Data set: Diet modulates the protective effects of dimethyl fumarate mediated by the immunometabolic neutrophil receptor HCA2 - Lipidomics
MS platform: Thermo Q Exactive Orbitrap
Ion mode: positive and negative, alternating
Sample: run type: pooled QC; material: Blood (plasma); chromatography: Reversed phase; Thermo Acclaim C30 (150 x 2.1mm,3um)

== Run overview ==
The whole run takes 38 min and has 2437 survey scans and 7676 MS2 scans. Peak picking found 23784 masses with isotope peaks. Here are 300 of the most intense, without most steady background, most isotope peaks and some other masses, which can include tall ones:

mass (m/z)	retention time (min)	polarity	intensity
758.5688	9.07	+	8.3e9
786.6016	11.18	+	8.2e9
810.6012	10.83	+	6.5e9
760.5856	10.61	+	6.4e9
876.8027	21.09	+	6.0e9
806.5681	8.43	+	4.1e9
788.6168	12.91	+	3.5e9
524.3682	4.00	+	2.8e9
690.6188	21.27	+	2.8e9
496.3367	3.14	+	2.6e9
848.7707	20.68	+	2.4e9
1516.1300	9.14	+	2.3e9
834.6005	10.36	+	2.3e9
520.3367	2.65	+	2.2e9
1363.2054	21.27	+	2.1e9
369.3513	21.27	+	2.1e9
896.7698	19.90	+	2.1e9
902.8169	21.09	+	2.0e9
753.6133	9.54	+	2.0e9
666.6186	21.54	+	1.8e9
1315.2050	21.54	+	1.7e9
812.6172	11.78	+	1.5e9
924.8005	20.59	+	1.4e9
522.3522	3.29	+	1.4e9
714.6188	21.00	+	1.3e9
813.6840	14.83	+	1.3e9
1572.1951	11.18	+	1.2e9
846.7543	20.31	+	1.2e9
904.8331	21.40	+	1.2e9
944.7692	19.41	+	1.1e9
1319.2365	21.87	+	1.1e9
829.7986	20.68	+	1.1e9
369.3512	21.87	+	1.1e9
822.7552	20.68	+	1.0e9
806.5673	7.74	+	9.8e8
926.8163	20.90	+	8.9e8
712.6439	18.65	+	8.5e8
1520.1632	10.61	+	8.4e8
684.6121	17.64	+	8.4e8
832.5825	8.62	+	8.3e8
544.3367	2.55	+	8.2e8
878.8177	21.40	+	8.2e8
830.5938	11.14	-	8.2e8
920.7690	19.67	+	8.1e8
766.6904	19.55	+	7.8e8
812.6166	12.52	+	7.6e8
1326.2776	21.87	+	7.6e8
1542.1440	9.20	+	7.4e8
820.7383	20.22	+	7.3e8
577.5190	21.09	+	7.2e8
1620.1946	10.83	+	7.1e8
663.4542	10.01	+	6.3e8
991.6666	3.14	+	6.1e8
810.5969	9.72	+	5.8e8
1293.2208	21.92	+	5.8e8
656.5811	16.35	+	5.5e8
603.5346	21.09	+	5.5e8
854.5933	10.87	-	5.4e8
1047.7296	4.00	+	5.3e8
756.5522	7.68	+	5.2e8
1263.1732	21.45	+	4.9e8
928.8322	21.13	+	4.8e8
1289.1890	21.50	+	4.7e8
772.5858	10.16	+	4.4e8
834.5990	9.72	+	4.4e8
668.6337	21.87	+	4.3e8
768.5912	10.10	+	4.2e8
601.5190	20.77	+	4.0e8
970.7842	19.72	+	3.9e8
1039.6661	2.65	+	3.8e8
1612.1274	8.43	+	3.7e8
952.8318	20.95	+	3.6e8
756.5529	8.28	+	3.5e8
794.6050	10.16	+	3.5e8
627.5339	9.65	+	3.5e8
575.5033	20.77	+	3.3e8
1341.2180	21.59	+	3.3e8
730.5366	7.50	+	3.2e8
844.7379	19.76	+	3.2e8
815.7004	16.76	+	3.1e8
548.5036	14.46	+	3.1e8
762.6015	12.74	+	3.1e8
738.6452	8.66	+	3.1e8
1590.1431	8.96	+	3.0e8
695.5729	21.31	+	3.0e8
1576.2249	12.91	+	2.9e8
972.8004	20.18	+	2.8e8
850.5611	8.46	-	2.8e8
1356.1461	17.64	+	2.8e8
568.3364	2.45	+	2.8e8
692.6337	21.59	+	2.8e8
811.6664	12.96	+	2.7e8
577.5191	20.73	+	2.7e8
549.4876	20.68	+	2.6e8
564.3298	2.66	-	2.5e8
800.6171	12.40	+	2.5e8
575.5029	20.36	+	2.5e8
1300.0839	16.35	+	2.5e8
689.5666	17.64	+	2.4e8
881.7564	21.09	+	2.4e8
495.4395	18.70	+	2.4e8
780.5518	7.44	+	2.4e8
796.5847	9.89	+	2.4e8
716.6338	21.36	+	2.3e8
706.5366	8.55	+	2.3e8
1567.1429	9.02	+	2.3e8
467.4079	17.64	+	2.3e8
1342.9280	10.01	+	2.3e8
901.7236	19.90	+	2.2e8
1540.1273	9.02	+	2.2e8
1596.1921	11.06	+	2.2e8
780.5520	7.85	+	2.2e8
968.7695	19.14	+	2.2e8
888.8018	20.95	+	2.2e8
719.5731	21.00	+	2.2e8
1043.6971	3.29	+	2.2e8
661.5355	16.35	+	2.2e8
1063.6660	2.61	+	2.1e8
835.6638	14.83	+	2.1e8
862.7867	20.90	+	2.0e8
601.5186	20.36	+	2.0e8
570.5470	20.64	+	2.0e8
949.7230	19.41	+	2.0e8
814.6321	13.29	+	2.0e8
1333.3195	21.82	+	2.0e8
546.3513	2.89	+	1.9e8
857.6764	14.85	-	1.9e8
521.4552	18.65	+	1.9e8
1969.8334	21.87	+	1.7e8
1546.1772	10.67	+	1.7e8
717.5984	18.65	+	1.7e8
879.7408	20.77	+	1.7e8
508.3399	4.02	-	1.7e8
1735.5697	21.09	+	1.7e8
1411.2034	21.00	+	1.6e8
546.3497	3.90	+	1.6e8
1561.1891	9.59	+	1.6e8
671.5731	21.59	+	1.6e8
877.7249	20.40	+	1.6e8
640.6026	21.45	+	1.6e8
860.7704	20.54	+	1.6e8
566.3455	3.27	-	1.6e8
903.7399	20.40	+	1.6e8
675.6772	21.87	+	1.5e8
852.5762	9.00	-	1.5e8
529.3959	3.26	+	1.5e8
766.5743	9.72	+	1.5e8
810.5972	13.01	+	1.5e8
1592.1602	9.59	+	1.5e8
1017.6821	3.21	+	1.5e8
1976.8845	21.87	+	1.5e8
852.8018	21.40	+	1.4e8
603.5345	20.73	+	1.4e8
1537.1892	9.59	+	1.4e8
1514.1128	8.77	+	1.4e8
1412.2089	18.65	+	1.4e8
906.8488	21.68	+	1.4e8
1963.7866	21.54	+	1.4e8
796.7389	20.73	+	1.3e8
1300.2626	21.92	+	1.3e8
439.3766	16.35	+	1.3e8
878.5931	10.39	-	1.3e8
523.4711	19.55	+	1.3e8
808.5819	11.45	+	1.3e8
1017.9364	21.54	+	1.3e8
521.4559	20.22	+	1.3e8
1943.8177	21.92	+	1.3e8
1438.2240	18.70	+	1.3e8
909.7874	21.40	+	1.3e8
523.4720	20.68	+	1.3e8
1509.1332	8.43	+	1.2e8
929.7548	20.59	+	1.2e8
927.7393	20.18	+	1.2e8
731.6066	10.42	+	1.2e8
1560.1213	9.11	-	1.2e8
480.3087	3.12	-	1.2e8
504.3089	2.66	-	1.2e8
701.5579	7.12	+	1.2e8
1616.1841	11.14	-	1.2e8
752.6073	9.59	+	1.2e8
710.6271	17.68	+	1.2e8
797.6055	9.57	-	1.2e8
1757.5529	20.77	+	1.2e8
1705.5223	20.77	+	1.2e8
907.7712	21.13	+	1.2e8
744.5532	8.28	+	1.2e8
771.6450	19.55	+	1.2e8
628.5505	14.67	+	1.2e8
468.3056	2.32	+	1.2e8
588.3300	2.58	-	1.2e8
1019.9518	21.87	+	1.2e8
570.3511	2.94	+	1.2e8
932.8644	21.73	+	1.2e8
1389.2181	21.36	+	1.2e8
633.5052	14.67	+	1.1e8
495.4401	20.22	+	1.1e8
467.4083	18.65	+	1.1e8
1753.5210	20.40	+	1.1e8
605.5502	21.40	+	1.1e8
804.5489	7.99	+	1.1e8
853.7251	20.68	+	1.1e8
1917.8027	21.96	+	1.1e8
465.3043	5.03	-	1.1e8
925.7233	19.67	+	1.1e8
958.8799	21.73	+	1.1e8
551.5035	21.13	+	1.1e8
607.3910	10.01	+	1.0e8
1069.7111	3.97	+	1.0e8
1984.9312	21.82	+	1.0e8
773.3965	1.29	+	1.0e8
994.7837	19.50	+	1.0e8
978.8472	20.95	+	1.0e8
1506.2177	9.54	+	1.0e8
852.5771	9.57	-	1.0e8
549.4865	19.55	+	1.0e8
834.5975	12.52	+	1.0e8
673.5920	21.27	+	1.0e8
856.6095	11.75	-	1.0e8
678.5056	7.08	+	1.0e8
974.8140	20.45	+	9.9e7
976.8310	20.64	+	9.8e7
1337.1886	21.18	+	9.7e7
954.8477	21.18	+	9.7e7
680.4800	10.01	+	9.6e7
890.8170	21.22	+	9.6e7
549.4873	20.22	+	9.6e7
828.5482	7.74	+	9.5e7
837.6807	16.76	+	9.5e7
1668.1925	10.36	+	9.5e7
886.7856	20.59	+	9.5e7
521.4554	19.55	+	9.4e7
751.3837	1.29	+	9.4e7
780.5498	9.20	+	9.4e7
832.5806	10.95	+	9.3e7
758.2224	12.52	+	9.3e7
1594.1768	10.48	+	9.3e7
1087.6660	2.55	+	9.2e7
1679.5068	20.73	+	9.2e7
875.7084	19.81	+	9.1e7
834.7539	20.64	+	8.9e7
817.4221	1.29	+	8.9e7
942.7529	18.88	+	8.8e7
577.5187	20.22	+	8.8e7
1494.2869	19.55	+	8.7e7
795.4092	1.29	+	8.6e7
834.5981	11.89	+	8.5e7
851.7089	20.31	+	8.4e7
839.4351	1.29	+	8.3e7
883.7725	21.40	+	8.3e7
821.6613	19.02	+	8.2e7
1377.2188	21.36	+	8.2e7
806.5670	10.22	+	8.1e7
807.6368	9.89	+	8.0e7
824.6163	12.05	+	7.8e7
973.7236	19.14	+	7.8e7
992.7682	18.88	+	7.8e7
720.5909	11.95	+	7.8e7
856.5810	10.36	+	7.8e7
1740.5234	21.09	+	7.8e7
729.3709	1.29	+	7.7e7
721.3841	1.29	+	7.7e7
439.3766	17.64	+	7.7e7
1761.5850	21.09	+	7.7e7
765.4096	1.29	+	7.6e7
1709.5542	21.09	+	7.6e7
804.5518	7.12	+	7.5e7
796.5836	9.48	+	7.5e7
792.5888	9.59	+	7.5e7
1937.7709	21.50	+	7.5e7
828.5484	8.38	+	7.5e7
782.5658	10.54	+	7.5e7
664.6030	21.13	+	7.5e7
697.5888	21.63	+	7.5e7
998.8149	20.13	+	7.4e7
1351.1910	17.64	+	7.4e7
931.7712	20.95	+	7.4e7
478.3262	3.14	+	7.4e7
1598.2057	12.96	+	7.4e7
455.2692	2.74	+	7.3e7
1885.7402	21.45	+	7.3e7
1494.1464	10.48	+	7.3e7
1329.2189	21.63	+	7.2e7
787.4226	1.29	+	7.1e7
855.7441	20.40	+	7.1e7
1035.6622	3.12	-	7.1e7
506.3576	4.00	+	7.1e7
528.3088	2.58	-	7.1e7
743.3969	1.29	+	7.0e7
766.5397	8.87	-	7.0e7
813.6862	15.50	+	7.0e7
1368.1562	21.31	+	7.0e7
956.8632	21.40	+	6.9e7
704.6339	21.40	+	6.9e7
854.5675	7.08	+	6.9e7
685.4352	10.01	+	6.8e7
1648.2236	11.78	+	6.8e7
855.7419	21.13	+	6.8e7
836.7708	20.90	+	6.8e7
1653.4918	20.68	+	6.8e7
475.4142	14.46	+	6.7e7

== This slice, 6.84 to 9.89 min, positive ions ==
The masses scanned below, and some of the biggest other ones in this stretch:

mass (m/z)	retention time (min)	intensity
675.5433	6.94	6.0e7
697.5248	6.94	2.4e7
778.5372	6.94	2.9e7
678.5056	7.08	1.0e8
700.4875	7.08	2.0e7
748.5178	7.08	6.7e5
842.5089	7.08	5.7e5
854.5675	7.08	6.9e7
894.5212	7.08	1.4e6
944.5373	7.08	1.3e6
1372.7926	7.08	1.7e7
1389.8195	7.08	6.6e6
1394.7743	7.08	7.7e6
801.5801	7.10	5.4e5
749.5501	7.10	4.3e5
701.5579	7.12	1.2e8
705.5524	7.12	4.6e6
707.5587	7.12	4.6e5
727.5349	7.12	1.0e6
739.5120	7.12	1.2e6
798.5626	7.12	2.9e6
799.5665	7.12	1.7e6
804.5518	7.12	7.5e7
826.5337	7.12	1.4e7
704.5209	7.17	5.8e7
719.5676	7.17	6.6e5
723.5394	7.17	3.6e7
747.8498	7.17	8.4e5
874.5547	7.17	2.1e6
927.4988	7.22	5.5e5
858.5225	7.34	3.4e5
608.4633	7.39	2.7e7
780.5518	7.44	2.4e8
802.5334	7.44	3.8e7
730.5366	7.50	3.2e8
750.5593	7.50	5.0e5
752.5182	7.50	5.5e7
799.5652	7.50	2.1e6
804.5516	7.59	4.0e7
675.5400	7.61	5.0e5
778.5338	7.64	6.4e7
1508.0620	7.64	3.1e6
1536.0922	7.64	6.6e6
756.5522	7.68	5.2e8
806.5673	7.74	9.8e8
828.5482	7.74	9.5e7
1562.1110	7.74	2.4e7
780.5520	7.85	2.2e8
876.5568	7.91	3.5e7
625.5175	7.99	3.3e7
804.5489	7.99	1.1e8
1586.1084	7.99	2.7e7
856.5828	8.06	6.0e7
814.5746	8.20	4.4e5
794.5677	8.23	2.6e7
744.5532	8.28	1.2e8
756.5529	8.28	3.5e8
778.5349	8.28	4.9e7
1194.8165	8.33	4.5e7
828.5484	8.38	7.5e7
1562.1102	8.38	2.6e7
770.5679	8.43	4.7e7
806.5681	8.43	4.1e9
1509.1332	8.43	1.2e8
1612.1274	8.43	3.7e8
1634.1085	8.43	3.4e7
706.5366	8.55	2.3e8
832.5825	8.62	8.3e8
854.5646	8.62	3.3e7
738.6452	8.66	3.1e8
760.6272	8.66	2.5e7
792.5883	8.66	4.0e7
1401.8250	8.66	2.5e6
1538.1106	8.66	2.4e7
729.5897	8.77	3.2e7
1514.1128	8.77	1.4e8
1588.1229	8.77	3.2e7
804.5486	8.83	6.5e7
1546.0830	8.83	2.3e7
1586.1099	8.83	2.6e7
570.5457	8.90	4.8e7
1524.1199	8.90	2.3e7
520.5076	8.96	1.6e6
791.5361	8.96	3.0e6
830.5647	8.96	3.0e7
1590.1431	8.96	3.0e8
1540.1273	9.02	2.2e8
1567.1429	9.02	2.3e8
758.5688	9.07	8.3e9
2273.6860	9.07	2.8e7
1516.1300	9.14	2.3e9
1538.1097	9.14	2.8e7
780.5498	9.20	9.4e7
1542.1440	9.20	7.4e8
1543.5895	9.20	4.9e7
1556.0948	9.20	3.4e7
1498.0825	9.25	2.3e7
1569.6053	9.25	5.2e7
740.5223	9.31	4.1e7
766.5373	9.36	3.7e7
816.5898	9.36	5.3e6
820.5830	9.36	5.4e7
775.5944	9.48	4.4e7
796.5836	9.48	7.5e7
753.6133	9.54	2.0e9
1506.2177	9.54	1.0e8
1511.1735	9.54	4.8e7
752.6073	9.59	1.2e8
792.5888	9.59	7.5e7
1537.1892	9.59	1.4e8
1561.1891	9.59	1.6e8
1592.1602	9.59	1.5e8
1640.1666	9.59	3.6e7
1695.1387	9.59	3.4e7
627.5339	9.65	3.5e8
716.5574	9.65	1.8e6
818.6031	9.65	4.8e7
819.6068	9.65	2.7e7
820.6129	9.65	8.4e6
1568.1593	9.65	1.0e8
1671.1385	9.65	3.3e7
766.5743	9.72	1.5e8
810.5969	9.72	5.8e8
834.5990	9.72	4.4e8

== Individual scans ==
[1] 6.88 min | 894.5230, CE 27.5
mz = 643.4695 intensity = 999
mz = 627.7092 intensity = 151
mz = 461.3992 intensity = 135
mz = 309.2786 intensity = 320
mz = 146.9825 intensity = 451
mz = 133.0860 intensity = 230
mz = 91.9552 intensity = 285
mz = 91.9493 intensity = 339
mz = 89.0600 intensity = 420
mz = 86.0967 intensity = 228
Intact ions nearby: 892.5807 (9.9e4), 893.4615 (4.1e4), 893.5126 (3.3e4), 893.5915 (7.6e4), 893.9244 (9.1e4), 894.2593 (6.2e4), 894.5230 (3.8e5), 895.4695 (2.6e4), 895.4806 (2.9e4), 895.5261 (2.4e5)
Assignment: Fragments with one fitting formula: 89.0600 C4H9O2+, 86.0967 C5H12N+. No formula scored well. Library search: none.

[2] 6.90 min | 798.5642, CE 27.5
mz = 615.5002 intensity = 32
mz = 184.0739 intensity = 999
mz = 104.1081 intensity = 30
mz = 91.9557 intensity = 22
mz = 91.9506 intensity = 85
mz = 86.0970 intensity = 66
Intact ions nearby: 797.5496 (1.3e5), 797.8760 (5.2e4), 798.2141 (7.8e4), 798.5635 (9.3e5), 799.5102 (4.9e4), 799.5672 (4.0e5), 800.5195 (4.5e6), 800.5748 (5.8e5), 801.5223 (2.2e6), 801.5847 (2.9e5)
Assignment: Probably PC 36:4;O, C44H80NO9P, as [M+H]+.
Annotated peaks:
- 86.0970: C5H12N+
- 184.0739: C5H15NO4P+

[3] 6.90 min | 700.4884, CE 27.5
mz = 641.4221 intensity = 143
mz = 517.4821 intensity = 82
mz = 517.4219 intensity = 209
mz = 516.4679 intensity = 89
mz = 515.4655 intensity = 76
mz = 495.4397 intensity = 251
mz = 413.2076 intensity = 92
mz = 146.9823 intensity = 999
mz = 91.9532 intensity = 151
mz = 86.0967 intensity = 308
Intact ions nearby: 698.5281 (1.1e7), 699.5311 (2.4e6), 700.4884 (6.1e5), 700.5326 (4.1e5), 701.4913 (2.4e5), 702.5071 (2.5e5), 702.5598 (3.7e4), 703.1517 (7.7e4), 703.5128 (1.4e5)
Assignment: Probably PC 28:0, C36H72NO8P, as [M+Na]+.
Annotated peaks:
- 86.0967: C5H12N+
- 146.9823: C2H5NaO4P+
- 413.2076: C19H35NaO6P+
- 515.4655: C31H63O5+
- 517.4821: C31H65O5+
- 641.4221: C33H63NaO8P+ (C3H9N lost)

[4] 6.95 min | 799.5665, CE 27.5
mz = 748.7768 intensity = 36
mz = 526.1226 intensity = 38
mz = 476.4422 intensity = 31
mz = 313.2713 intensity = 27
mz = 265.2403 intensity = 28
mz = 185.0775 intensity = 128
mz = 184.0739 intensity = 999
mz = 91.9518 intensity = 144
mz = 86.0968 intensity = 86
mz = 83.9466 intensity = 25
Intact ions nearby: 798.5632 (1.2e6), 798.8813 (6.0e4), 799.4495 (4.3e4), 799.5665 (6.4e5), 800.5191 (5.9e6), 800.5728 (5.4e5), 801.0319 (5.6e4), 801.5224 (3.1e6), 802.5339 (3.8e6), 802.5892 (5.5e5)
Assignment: Probably PC 36:4;O, C44H80NO9P, as [M+H]+. What was isolated is the M+1 isotope of that ion.

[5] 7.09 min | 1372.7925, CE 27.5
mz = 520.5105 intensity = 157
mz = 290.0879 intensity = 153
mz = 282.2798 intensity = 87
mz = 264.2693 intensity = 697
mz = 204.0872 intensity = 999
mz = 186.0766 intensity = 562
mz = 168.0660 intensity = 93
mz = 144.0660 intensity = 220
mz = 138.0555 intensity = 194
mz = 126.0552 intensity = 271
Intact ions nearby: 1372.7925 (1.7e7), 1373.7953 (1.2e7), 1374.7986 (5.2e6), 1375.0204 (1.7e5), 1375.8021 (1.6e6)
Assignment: [M+H]+ of C65H117N3O27; a weak lead is CCCCCCCCCCCCCC=CC(O)C(COC1OC(CO)C(OC2OC(CO)C(OC3OC(CO)C(O)C(O)C3NC(C)=O)C(OC3(C(=O)O)CC(O)C(NC(=O)CO)C(C(O)C(O)CO)O3)C2O)C(O)C1O)NC(=O)CCCCCCCCCCCCCCC or something close to it. Likely class: Sphingolipids.
Chance of each structure for C65H117N3O27 [M+H]+:
- CCCCCCCCCCCCCC=CC(O)C(COC1OC(CO)C(OC2OC(CO)C(OC3OC(CO)C(O)C(O)C3NC(C)=O)C(OC3(C(=O)O)CC(O)C(NC(=O)CO)C(C(O)C(O)CO)O3)C2O)C(O)C1O)NC(=O)CCCCCCCCCCCCCCC: 38%
- other: 62%
Annotated peaks:
- 126.0552: C6H8NO2+
- 138.0555: C7H8NO2+
- 144.0660: C6H10NO3+
- 168.0660: C8H10NO3+
- 186.0766: C8H12NO4+
- 204.0872: C8H14NO5+
- 264.2693: C18H34N+
- 282.2798: C18H36NO+
- 290.0879: C11H16NO8+

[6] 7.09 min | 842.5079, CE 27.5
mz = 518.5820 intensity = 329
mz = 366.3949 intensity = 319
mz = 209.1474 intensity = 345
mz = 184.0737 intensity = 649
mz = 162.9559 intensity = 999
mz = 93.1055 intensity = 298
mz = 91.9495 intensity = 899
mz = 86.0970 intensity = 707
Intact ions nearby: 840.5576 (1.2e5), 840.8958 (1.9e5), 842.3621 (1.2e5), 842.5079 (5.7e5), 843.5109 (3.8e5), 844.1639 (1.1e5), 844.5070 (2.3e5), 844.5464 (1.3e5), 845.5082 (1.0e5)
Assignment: Probably PC 38:7, C46H78NO8P, as [M+K]+. Another ion of the same compound would help confirm this.
Annotated peaks:
- 86.0970: C5H12N+
- 162.9559: C2H5KO4P+

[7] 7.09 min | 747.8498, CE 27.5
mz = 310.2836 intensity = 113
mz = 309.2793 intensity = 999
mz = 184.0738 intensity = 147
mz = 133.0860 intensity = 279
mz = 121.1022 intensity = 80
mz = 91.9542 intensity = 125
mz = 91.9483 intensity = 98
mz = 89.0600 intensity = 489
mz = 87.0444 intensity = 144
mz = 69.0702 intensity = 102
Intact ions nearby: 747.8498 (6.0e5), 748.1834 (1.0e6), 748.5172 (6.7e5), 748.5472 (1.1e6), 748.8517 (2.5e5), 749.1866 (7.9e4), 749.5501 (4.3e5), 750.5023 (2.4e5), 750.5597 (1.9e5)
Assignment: Fragments with one fitting formula: 121.1022 C9H13+, 89.0600 C4H9O2+, 87.0444 C4H7O2+, 69.0702 C5H9+. No formula scored well. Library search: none. The spectrum may be mixed.

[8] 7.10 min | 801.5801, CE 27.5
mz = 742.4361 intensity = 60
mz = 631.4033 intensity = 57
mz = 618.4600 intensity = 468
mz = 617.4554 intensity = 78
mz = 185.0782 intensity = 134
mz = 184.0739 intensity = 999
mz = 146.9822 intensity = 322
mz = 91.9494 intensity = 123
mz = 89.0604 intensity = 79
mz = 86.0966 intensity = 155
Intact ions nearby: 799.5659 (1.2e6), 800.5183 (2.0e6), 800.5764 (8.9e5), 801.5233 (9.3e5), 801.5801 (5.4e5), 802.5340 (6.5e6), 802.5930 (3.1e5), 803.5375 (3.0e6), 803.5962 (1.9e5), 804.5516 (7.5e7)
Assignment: A weak lead: PC 36:3;O, C44H82NO9P, [M+H]+. What was isolated is the M+1 isotope of that ion. The spectrum may be mixed.

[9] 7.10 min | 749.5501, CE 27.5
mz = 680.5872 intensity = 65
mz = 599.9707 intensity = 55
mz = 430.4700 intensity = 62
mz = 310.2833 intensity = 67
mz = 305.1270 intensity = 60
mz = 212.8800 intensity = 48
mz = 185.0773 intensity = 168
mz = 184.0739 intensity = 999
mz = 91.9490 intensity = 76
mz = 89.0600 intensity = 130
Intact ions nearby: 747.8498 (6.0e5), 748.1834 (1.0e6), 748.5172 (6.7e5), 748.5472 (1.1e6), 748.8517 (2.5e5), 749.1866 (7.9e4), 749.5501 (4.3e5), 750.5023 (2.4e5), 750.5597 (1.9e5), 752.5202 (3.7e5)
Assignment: Probably PS O-34:1, C40H78NO9P, as [M+H]+. What was isolated is the M+1 isotope of that ion.

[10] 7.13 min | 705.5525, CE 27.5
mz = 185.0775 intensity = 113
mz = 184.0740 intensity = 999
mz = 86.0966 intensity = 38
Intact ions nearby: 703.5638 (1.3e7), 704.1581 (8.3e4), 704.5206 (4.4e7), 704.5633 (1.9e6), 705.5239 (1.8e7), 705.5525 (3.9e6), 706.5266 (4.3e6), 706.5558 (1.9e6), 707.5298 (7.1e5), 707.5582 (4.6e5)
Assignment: Likely formula C38H77N2O7P ([M+H]+, ion C38H78N2O7P+). The spectrum may be mixed.
Annotated peaks:
- 184.0740: C5H15NO4P+

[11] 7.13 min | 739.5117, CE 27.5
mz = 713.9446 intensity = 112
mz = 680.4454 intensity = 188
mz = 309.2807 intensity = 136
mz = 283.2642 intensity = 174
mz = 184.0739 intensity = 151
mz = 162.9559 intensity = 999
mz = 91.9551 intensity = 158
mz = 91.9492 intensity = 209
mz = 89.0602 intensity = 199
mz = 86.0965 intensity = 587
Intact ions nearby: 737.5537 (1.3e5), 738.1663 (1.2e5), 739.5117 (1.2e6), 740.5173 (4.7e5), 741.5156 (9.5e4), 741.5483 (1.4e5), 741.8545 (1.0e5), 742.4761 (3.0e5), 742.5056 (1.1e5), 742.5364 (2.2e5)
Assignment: A weak lead: SM 34:2;O2, C39H77N2O6P, [M+K]+. Another ion of the same compound would help confirm this.
Annotated peaks:
- 86.0965: C5H12N+
- 283.2642: C18H35O2+
- 309.2807: C20H37O2+
- 680.4454: C36H68KNO6P+ (C3H9N lost)

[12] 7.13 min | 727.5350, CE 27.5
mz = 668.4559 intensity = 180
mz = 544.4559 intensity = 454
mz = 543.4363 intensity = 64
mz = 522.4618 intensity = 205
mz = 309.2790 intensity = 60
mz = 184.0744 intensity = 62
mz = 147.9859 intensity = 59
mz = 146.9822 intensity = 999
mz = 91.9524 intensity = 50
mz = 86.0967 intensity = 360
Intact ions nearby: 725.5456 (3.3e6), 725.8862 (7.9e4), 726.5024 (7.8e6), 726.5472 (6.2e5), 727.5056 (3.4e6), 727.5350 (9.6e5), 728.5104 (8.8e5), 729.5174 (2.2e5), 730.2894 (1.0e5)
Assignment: Comes out with scan 10, and the two masses fit one molecule, C38H77N2O7P, as [M+H]+ there and [M+Na]+ here. Probably SM 33:1;O3, C38H77N2O7P, as [M+Na]+. A better scan would help confirm this. The spectrum may be mixed.
Annotated peaks:
- 86.0967: C5H12N+
- 146.9822: C2H5NaO4P+

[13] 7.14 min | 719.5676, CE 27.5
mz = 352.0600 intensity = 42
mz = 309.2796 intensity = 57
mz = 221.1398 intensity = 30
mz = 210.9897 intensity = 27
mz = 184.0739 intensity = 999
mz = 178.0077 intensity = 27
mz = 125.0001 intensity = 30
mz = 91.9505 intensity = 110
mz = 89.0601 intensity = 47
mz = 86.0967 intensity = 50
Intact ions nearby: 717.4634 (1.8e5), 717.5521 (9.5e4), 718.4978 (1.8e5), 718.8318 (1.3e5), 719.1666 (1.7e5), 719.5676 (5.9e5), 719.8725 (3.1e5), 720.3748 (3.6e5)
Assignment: Likely formula C39H79N2O7P ([M+H]+, ion C39H80N2O7P+).
Annotated peaks:
- 86.0967: C5H12N+
- 184.0739: C5H15NO4P+
- 309.2796: C20H37O2+

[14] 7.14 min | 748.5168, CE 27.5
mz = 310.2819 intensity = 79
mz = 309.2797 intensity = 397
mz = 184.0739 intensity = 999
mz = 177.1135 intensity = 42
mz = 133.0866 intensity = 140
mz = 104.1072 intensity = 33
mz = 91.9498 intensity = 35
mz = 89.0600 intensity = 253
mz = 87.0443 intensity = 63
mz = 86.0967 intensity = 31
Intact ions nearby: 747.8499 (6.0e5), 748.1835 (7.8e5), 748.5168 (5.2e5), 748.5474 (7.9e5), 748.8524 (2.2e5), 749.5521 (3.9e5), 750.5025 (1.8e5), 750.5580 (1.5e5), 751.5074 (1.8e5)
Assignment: Fragments with one fitting formula: 89.0600 C4H9O2+, 87.0443 C4H7O2+. Candidate ion formulas, none certain: C39H75NO10P+ 0.10. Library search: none. The spectrum may be mixed.

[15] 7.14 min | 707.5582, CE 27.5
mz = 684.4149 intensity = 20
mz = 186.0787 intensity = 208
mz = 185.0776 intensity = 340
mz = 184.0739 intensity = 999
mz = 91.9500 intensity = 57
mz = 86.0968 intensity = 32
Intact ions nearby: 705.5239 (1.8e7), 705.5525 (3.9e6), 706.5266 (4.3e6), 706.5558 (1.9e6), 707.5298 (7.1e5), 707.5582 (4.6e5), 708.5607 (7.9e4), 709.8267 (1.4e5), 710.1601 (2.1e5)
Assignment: A weak lead: SM 33:1;O3, C38H77N2O7P, [M+H]+. What was isolated is the M+2 isotope of that ion. The spectrum may be mixed.

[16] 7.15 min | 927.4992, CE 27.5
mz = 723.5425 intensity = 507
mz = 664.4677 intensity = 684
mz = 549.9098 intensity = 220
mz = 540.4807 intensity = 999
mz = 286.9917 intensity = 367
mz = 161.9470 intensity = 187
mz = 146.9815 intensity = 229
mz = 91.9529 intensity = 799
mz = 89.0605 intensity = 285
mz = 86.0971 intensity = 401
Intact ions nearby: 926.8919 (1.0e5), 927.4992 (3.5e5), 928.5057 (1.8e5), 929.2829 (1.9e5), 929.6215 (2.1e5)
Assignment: Fragments with one fitting formula: 89.0605 C4H9O2+, 86.0971 C5H12N+. No formula scored well. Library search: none.

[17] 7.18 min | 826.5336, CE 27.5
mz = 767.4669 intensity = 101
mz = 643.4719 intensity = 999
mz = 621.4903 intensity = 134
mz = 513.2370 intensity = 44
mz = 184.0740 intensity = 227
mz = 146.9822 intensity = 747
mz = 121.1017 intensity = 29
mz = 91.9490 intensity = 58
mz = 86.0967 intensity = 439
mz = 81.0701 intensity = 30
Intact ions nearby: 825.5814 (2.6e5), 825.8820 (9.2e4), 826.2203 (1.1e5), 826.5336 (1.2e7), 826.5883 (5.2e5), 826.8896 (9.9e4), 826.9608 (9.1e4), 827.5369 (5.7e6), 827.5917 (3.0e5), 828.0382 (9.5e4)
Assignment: Elutes with scan 6, and together they fit one molecule, C46H78NO8P, as [M+K]+ there and [M+Na]+ here. So this ion is probably C46H78NNaO8P+.
Annotated peaks:
- 86.0967: C5H12N+
- 146.9822: C2H5NaO4P+
- 513.2370: C27H39NaO6P+
- 767.4669: C43H69NaO8P+ (C3H9N lost)

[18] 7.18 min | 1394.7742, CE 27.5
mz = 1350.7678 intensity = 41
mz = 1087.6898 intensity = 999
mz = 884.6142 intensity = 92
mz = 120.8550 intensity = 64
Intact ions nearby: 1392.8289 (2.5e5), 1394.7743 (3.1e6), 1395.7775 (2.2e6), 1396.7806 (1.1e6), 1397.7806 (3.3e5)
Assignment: Appears at about the same time as scan 5, and together they fit one molecule, C65H117N3O27, as [M+H]+ there and [M+Na]+ here. [M+Na]+ of C65H117N3O27; a weak lead is CCCCCCCCCCCCCC=CC(O)C(COC1OC(CO)C(OC2OC(CO)C(OC3OC(CO)C(O)C(O)C3NC(C)=O)C(OC3(C(=O)O)CC(O)C(NC(=O)CO)C(C(O)C(O)CO)O3)C2O)C(O)C1O)NC(=O)CCCCCCCCCCCCCCC or something close to it.
Chance of each structure for C65H117N3O27 [M+Na]+:
- CCCCCCCCCCCCCC=CC(O)C(COC1OC(CO)C(OC2OC(CO)C(OC3OC(CO)C(O)C(O)C3NC(C)=O)C(OC3(C(=O)O)CC(O)C(NC(=O)CO)C(C(O)C(O)CO)O3)C2O)C(O)C1O)NC(=O)CCCCCCCCCCCCCCC: 30%
- other: 70%

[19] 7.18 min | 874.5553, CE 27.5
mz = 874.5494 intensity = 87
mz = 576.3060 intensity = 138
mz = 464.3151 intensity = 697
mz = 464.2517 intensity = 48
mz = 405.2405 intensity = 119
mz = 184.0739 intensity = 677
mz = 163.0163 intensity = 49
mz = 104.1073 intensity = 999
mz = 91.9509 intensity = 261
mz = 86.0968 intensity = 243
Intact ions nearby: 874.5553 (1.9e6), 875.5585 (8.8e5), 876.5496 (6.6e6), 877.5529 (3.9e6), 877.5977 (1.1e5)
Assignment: Fragments with one fitting formula: 104.1073 C5H14NO+, 86.0968 C5H12N+. No formula scored well. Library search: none.

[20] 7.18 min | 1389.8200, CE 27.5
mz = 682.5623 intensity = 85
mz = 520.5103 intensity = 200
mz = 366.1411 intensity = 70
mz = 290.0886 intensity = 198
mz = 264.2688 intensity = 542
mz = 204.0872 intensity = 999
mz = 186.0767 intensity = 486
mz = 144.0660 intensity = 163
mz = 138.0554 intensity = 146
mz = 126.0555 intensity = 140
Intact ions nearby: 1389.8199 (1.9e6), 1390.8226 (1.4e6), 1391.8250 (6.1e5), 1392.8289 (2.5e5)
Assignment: Appears at about the same time as scan 5, and together they fit one molecule, C65H117N3O27, as [M+H]+ there and [M+NH4]+ here. So this ion is probably C65H121N4O27+.
Chance of each structure for C65H117N3O27 [M+NH4]+:
- CCCCCCCCCCCCCC=CC(O)C(COC1OC(CO)C(OC2OC(CO)C(OC3OC(CO)C(O)C(O)C3NC(C)=O)C(OC3(C(=O)O)CC(O)C(NC(=O)CO)C(C(O)C(O)CO)O3)C2O)C(O)C1O)NC(=O)CCCCCCCCCCCCCCC: 16%
- other: 84%
Annotated peaks:
- 126.0555: C6H8NO2+
- 138.0554: C7H8NO2+
- 144.0660: C6H10NO3+
- 186.0767: C8H12NO4+
- 204.0872: C8H14NO5+
- 264.2688: C18H34N+
- 290.0886: C11H16NO8+
- 366.1411: C14H24NO10+

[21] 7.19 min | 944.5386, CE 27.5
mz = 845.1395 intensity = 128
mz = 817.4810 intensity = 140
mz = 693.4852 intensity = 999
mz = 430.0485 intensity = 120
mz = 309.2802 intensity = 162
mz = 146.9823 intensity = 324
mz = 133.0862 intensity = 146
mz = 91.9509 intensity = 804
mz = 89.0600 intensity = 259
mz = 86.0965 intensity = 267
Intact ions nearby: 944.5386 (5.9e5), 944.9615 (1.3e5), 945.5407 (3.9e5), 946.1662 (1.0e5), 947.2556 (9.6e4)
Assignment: Fragments with one fitting formula: 89.0600 C4H9O2+, 86.0965 C5H12N+. No formula scored well. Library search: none.

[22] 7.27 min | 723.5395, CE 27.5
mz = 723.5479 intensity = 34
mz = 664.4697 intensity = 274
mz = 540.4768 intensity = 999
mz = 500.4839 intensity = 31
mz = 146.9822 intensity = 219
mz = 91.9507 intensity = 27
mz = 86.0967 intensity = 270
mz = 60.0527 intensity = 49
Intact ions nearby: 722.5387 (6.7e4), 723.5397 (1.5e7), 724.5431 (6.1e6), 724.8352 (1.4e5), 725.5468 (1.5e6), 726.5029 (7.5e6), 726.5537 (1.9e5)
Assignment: Elutes with scan 11, and the two masses fit one molecule, C39H77N2O6P, as [M+K]+ there and [M+Na]+ here. [M+Na]+ of SM 34:2;O2, C39H77N2O6P.
Annotated peaks:
- 86.0967: C5H12N+
- 146.9822: C2H5NaO4P+
- 664.4697: C36H68NNaO6P+ (C3H9N lost)
- 723.5479: C39H77N2NaO6P+ (precursor)

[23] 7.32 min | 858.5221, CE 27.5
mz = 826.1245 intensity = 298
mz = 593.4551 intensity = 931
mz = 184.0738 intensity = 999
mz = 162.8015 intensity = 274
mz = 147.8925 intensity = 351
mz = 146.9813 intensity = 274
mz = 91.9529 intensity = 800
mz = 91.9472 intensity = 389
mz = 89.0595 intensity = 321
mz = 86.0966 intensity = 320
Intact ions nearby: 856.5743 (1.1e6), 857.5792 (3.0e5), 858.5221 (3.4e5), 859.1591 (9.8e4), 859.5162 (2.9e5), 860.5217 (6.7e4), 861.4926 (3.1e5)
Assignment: Fragments with one fitting formula: 89.0595 C4H9O2+, 86.0966 C5H12N+. No formula scored well. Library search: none.

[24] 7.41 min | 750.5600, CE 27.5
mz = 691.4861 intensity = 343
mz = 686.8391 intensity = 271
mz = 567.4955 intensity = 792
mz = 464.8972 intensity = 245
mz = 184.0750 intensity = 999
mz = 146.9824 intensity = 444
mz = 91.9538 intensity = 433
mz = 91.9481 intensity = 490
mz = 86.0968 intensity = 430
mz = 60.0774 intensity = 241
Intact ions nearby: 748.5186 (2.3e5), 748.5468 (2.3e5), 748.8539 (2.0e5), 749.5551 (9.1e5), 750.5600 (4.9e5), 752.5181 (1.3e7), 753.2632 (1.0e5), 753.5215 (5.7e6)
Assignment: Mass differences fit C3H9N to 691.4861. Fragments with one fitting formula: 86.0968 C5H12N+. No formula scored well. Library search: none.

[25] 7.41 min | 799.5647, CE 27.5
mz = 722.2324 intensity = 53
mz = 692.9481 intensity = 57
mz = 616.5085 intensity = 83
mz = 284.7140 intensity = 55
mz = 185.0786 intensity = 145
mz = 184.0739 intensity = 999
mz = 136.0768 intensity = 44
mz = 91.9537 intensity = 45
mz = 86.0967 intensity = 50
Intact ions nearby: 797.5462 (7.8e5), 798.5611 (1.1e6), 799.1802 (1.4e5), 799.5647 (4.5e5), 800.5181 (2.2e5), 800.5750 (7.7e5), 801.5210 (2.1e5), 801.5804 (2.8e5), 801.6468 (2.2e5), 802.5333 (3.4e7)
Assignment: Probably PC 36:4;O, C44H80NO9P, as [M+H]+. What was isolated is the M+1 isotope of that ion.

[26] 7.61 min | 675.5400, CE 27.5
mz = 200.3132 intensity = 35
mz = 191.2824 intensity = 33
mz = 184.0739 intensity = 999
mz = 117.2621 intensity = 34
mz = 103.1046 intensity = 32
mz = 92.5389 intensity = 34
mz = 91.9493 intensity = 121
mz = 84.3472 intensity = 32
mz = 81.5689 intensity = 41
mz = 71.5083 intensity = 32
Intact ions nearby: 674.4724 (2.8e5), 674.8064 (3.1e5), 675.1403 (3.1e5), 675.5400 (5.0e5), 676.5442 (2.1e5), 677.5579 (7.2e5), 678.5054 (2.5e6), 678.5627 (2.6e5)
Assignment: Likely formula C37H75N2O6P ([M+H]+, ion C37H76N2O6P+).
Annotated peaks:
- 184.0739: C5H15NO4P+

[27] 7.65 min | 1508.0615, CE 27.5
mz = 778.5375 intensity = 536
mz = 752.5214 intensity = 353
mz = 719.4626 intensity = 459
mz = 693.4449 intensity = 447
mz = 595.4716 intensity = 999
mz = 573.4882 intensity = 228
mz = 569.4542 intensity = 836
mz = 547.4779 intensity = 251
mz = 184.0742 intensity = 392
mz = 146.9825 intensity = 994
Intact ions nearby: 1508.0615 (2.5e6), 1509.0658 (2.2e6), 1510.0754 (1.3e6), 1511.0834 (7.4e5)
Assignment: Ion formula probably C84H153N2O16P2+. Another ion of the same compound would help confirm this. Some main peaks are unassigned, so the spectrum may be mixed.

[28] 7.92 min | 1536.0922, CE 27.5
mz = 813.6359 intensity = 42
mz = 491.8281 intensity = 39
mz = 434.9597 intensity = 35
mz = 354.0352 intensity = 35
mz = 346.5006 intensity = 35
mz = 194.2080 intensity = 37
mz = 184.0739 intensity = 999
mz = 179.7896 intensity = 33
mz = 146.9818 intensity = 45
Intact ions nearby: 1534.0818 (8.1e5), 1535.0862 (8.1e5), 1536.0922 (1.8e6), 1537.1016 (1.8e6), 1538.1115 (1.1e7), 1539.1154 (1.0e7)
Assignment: Ion formula probably C86H157N2O16P2+.
Annotated peaks:
- 184.0739: C5H15NO4P+

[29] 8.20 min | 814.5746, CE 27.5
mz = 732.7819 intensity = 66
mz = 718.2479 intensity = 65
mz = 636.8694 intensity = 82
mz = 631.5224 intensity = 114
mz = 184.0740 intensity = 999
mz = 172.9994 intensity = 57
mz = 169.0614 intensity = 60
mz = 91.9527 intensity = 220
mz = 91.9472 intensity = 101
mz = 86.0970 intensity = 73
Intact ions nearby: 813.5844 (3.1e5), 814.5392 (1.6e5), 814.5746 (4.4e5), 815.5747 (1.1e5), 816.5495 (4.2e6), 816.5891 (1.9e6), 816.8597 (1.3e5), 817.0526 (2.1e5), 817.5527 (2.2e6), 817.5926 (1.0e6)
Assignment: A weak lead: PC O-40:8;O, C48H82NO8P, [M+H-H2O]+.
Annotated peaks:
- 86.0970: C5H12N+
- 172.9994: C6H6O4P+
- 184.0740: C5H15NO4P+

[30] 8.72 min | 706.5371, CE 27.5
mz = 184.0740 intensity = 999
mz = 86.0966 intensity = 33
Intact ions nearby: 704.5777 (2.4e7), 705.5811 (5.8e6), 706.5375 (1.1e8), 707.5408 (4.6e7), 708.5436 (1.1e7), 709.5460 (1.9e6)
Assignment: [M+H]+ of PC 30:0, C38H76NO8P.
Annotated peaks:
- 184.0740: C5H15NO4P+

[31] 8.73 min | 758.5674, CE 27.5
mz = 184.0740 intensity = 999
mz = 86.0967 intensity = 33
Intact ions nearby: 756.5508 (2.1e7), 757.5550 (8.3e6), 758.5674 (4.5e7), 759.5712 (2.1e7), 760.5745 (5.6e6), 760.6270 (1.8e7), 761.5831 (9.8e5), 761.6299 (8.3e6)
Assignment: Likely formula C42H80NO8P ([M+H]+, ion C42H81NO8P+). Likely class: Glycerophospholipids.
Annotated peaks:
- 184.0740: C5H15NO4P+

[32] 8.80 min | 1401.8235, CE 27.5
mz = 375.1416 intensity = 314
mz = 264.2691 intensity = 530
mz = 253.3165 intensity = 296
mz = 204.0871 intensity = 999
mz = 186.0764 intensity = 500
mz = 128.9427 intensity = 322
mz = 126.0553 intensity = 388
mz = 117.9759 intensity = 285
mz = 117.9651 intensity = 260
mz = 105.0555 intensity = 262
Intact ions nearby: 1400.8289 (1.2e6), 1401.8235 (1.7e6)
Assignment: [M+H]+ of C67H121N3O27; a weak lead is CCCCCCCCCCCCCC=CC(O)C(COC1OC(CO)C(OC2OC(CO)C(OC3OC(CO)C(O)C(O)C3NC(C)=O)C(OC3(C(=O)O)CC(O)C(NC(=O)CO)C(C(O)C(O)CO)O3)C2O)C(O)C1O)NC(=O)CCCCCCCCCCCCCCCCC or something close to it. Likely class: Sphingolipids. What was isolated is the M+1 isotope of that ion.

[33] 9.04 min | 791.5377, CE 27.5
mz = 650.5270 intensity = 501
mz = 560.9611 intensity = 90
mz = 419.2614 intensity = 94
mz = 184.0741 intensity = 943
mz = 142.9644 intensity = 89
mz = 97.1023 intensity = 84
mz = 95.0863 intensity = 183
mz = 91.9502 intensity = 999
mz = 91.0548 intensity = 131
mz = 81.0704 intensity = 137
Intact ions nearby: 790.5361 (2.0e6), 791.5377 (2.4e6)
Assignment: Ion formula probably C45H77NO8P+. What was isolated is the M+1 isotope of that ion.

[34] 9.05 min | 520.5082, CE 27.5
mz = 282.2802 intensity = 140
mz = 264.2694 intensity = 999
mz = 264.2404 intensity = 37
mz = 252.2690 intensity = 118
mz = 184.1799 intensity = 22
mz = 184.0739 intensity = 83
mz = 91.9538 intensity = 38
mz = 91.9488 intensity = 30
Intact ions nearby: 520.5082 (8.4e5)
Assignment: Cer 18:1;O2/16:0, C34H67NO3, [M+H-H2O]+; ceramide by its class-specific fragments.
Annotated peaks:
- 252.2690: C17H34N+
- 264.2694: C18H34N+
- 282.2802: C18H36NO+

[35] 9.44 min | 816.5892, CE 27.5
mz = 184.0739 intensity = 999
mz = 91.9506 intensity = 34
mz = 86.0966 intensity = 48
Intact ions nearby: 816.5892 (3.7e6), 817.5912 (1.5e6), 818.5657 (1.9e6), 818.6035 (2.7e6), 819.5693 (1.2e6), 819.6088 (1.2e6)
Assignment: Lipid: PC O-40:8 (C48H82NO7P, [M+H]+). Only the total of carbons and double bonds is known.
Annotated peaks:
- 86.0966: C5H12N+
- 184.0739: C5H15NO4P+

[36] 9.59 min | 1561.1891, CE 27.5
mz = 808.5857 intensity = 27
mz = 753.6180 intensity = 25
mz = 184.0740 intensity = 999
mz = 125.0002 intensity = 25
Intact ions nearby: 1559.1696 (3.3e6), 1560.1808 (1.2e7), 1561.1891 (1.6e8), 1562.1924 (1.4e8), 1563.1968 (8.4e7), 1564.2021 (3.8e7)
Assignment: Ion formula probably C86H168N3O16P2+.
Annotated peaks:
- 184.0740: C5H15NO4P+

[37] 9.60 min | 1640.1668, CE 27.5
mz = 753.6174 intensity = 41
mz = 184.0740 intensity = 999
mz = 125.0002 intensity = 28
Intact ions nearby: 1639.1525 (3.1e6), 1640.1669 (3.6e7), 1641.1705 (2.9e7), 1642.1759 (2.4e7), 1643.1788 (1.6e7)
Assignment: Ion formula probably C94H165N2O16P2+.
Annotated peaks:
- 184.0740: C5H15NO4P+

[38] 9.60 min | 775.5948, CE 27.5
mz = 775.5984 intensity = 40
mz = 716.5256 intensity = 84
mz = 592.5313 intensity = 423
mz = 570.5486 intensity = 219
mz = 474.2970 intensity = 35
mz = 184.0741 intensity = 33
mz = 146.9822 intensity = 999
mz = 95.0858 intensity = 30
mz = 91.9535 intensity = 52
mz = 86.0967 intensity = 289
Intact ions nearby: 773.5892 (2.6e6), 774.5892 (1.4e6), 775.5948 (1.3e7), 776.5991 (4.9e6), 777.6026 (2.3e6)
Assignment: Ion formula probably C42H84N2O8P+. Another ion of the same compound would help confirm this. Some main peaks are unassigned, so the spectrum may be mixed.

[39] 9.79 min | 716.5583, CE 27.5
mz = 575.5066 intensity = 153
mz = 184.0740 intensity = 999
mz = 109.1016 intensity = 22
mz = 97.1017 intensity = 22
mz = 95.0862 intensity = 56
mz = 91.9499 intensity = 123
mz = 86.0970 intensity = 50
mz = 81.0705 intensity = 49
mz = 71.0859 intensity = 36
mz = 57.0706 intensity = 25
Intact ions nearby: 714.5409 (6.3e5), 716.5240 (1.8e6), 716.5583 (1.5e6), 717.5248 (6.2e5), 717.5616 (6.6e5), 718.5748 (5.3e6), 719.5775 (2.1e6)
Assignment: Likely formula C40H78NO7P ([M+H]+, ion C40H79NO7P+). Likely class: Glycerophospholipids.
Annotated peaks:
- 81.0705: C6H9+
- 86.0970: C5H12N+
- 95.0862: C7H11+
- 184.0740: C5H15NO4P+
- 575.5066: C37H67O4+

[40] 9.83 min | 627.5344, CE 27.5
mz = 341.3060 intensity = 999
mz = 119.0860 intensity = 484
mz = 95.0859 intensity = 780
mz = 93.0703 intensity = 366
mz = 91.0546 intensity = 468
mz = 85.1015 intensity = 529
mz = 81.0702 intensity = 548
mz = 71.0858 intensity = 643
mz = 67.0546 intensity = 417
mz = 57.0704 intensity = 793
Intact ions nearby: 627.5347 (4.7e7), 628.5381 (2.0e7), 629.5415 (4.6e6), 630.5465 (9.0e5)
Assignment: Ion formula probably C41H71O4+.
Annotated peaks:
- 57.0704: C4H9+
- 67.0546: C5H7+
- 71.0858: C5H11+
- 81.0702: C6H9+
- 85.1015: C6H13+
- 91.0546: C7H7+
- 93.0703: C7H9+
- 95.0859: C7H11+
- 119.0860: C9H11+
- 341.3060: C21H41O3+

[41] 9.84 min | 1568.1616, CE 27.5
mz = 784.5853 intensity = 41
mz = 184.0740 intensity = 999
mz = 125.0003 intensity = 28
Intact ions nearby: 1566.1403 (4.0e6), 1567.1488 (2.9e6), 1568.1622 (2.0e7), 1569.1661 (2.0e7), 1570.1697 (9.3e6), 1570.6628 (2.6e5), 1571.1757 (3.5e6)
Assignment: A weak lead: PC 36:3, C44H82NO8P, [2M+H]+. Another ion of the same compound would help confirm this.
Annotated peaks:
- 184.0740: C5H15NO4P+

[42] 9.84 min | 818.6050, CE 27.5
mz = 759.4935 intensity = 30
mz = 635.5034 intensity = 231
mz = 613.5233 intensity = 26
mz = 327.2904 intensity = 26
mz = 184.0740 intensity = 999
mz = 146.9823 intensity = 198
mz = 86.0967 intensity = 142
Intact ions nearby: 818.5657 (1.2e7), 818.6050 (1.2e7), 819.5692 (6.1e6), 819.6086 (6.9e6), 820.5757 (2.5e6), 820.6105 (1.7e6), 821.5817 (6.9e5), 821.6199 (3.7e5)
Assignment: Likely formula C48H84NO7P ([M+H]+, ion C48H85NO7P+). Likely class: Glycerophospholipids. The spectrum may be mixed.
Annotated peaks:
- 86.0967: C5H12N+
- 184.0740: C5H15NO4P+

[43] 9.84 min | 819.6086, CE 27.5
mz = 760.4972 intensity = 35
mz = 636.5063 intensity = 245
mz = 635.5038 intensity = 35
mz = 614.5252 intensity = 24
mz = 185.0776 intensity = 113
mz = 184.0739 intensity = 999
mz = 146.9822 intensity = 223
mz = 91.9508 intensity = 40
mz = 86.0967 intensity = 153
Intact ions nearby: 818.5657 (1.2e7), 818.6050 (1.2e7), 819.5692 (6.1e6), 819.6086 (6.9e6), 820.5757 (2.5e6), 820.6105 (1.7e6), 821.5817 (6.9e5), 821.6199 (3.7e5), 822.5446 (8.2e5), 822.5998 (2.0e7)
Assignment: Probably PC O-40:7, C48H84NO7P, as [M+H]+. What was isolated is the M+1 isotope of that ion.

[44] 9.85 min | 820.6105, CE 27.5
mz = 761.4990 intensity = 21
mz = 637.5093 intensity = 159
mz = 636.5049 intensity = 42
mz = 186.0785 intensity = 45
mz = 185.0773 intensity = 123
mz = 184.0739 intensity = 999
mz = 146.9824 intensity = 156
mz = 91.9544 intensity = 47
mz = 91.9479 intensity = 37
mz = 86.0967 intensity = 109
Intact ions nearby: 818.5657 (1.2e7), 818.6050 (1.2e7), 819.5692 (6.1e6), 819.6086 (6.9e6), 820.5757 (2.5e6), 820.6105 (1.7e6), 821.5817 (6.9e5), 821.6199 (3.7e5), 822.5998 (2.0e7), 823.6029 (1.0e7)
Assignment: Probably PC O-40:7, C48H84NO7P, as [M+H]+. What was isolated is the M+2 isotope of that ion. The spectrum may be mixed.

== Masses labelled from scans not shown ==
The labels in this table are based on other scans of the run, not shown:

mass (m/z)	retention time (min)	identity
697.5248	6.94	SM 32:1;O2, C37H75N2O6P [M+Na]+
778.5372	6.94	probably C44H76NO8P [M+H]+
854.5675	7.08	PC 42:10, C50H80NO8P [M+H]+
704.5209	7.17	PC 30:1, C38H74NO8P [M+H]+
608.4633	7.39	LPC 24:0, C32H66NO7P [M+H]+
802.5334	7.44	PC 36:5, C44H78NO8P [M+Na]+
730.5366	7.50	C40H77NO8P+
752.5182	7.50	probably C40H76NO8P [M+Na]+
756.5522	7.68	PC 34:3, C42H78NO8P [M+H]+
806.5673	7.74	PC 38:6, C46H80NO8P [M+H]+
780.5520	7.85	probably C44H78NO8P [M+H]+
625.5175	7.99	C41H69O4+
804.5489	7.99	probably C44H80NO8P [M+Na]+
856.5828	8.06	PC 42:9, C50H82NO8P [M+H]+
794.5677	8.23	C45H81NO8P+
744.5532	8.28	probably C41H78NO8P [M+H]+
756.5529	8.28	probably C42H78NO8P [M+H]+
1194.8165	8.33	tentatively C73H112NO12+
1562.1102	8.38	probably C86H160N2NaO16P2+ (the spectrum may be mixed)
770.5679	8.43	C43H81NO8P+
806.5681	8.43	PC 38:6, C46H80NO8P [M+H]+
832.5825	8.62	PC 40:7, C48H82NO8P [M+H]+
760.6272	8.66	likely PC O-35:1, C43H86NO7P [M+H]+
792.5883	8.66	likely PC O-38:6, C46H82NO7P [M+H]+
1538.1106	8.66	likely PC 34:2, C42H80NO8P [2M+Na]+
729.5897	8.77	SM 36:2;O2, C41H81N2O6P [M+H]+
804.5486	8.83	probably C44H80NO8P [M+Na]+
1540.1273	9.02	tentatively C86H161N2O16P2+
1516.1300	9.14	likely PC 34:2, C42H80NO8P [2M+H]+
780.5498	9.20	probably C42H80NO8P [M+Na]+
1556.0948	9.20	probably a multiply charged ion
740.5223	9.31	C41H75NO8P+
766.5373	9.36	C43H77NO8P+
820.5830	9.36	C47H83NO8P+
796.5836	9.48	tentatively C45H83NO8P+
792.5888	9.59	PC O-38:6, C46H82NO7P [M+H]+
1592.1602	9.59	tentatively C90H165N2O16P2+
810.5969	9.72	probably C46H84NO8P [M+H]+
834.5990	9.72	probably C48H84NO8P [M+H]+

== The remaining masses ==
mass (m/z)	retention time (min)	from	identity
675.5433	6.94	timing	probably [M+H]+ of the molecule that gives 697.5248 (SM 32:1;O2)
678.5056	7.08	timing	probably [M+H]+ of the molecule that gives 700.4875 (likely PC 28:0)
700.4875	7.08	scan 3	likely PC 28:0, C36H72NO8P [M+Na]+
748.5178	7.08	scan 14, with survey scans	probably an isotope peak of 747.8498
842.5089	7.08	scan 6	likely PC 38:7, C46H78NO8P [M+K]+
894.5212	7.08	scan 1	unlabelled
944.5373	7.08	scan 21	unlabelled
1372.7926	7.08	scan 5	tentatively CCCCCCCCCCCCCC=CC(O)C(COC1OC(CO)C(OC2OC(CO)C(OC3OC(CO)C(O)C(O)C3NC(C)=O)C(OC3(C(=O)O)CC(O)C(NC(=O)CO)C(C(O)C(O)CO)O3)C2O)C(O)C1O)NC(=O)CCCCCCCCCCCCCCC or an isomer, C65H117N3O27 [M+H]+
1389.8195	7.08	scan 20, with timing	probably [M+NH4]+ of the molecule that gives 1372.7926 (C65H117N3O27)
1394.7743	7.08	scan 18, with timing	probably [M+Na]+ of the molecule that gives 1372.7926 (C65H117N3O27)
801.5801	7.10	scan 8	perhaps an isotope peak of C44H83NO9P+
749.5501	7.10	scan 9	perhaps an isotope peak of C40H79NO9P+
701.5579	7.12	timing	probably [M+H]+ of the molecule that gives 723.5394 (SM 34:2;O2)
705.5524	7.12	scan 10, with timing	probably [M+H]+ of the molecule that gives 727.5349 (likely SM 33:1;O3)
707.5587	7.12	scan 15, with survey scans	probably an isotope peak of 705.5524
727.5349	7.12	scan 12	likely SM 33:1;O3, C38H77N2O7P [M+Na]+ (the spectrum may be mixed)
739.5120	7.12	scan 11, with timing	probably [M+K]+ of the molecule that gives 723.5394 (SM 34:2;O2)
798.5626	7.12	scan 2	likely PC 36:4;O, C44H80NO9P [M+H]+
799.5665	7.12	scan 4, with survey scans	probably an isotope peak of 798.5626
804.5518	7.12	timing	probably [M+H]+ of the molecule that gives 842.5089 (likely PC 38:7)
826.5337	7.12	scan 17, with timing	probably [M+Na]+ of the molecule that gives 842.5089 (likely PC 38:7)
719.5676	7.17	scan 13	probably C39H79N2O7P [M+H]+
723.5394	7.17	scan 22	SM 34:2;O2, C39H77N2O6P [M+Na]+
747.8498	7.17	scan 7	unlabelled
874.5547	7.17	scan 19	unlabelled
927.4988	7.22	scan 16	unlabelled
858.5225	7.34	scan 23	unlabelled
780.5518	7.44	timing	probably [M+H]+ of the molecule that gives 802.5334 (PC 36:5)
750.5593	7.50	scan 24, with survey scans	probably an isotope peak of 749.5549
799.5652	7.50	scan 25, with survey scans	probably an isotope peak of 798.5621
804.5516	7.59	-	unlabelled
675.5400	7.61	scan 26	probably C37H75N2O6P [M+H]+
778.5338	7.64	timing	probably [M+Na]+ of the molecule that gives 756.5522 (PC 34:3)
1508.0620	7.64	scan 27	tentatively C84H153N2O16P2+ (the spectrum may be mixed)
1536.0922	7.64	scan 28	tentatively C86H157N2O16P2+
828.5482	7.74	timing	probably [M+Na]+ of the molecule that gives 806.5673 (PC 38:6)
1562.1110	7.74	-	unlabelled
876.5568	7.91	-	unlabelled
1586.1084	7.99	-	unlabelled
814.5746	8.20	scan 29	tentatively PC O-40:8;O, C48H82NO8P [M+H-H2O]+
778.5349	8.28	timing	probably [M+Na]+ of the molecule that gives 756.5529 (C42H78NO8P)
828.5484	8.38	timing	probably [M+Na]+ of the molecule that gives 806.5681 (PC 38:6)
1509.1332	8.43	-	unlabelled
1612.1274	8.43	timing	probably [2M+H]+ of the molecule that gives 806.5681 (PC 38:6)
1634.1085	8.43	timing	probably [2M+Na]+ of the molecule that gives 806.5681 (PC 38:6)
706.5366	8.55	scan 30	PC 30:0, C38H76NO8P [M+H]+
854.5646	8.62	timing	probably [M+Na]+ of the molecule that gives 832.5825 (PC 40:7)
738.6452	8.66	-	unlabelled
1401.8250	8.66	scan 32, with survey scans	probably an isotope peak of 1400.8246
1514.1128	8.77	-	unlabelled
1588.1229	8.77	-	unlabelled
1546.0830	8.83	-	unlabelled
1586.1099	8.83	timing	probably [2M+Na]+ of the molecule that gives 804.5486 (C44H80NO8P)
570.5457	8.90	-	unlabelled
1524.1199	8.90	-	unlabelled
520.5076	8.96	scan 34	Cer 18:1;O2/16:0, C34H67NO3 [M+H-H2O]+
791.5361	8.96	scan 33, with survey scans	probably an isotope peak of 790.5386
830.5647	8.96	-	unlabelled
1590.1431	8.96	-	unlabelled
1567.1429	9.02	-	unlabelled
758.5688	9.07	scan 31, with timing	probably [M+H]+ of the molecule that gives 1516.1300 (likely PC 34:2)
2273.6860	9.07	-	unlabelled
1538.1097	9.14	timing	probably [2M+Na]+ of the molecule that gives 1516.1300 (likely PC 34:2)
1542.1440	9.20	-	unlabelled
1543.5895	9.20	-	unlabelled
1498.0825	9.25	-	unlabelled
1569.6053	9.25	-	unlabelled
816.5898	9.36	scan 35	PC O-40:8, C48H82NO7P [M+H]+
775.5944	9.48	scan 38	tentatively C42H84N2O8P+ (the spectrum may be mixed)
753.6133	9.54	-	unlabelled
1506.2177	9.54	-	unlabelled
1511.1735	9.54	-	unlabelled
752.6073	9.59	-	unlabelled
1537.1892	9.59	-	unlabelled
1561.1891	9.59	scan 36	tentatively C86H168N3O16P2+
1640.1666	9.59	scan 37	tentatively C94H165N2O16P2+
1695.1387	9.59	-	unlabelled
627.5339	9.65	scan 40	tentatively C41H71O4+
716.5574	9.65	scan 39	probably C40H78NO7P [M+H]+
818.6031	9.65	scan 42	probably C48H84NO7P [M+H]+ (the spectrum may be mixed)
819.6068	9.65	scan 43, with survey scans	probably an isotope peak of 818.6031
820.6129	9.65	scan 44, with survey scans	probably an isotope peak of 818.6031
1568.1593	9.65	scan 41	tentatively PC 36:3, C44H82NO8P [2M+H]+
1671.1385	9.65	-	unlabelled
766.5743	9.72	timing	probably [M+H-H2O]+ of the molecule that gives 1568.1593 (tentatively PC 36:3)

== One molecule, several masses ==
- At 6.94 min, 2 masses probably come from one molecule, SM 32:1;O2 (C37H75N2O6P): 697.5248 [M+Na]+ and 675.5433 [M+H]+.
- At 7.08 min, 2 masses probably come from one molecule, likely PC 28:0 (C36H72NO8P): 700.4875 [M+Na]+ and 678.5056 [M+H]+.
- At 7.08 min, 3 masses probably come from one molecule, likely PC 38:7 (C46H78NO8P): 842.5089 [M+K]+, 804.5518 [M+H]+ and 826.5337 [M+Na]+.
- At 7.08 min, 3 masses probably come from one molecule, tentatively CCCCCCCCCCCCCC=CC(O)C(COC1OC(CO)C(OC2OC(CO)C(OC3OC(CO)C(O)C(O)C3NC(C)=O)C(OC3(C(=O)O)CC(O)C(NC(=O)CO)C(C(O)C(O)CO)O3)C2O)C(O)C1O)NC(=O)CCCCCCCCCCCCCCC or an isomer (C65H117N3O27): 1372.7926 [M+H]+, 1394.7743 [M+Na]+ and 1389.8195 [M+NH4]+.
- At 7.12 min, 2 masses probably come from one molecule, likely SM 33:1;O3 (C38H77N2O7P): 727.5349 [M+Na]+ and 705.5524 [M+H]+.
- At 7.17 min, 3 masses probably come from one molecule, SM 34:2;O2 (C39H77N2O6P): 723.5394 [M+Na]+, 701.5579 [M+H]+ and 739.5120 [M+K]+.
- At 7.44 min, 2 masses probably come from one molecule, PC 36:5 (C44H78NO8P): 802.5334 [M+Na]+ and 780.5518 [M+H]+.
- At 7.68 min, 2 masses probably come from one molecule, PC 34:3 (C42H78NO8P): 756.5522 [M+H]+ and 778.5338 [M+Na]+.
- At 7.74 min, 2 masses probably come from one molecule, PC 38:6 (C46H80NO8P): 806.5673 [M+H]+ and 828.5482 [M+Na]+.
- At 8.28 min, 2 masses probably come from one molecule, C42H78NO8P: 756.5529 [M+H]+ and 778.5349 [M+Na]+.
- At 8.43 min, 4 masses probably come from one molecule, PC 38:6 (C46H80NO8P): 806.5681 [M+H]+, 828.5484 [M+Na]+, 1612.1274 [2M+H]+ and 1634.1085 [2M+Na]+.
- At 8.62 min, 2 masses probably come from one molecule, PC 40:7 (C48H82NO8P): 832.5825 [M+H]+ and 854.5646 [M+Na]+.
- At 8.83 min, 2 masses probably come from one molecule, C44H80NO8P: 804.5486 [M+Na]+ and 1586.1099 [2M+Na]+.
- At 9.14 min, 3 masses probably come from one molecule, likely PC 34:2 (C42H80NO8P): 1516.1300 [2M+H]+, 758.5688 [M+H]+ and 1538.1097 [2M+Na]+.
- At 9.65 min, 2 masses probably come from one molecule, tentatively PC 36:3 (C44H82NO8P): 1568.1593 [2M+H]+ and 766.5743 [M+H-H2O]+.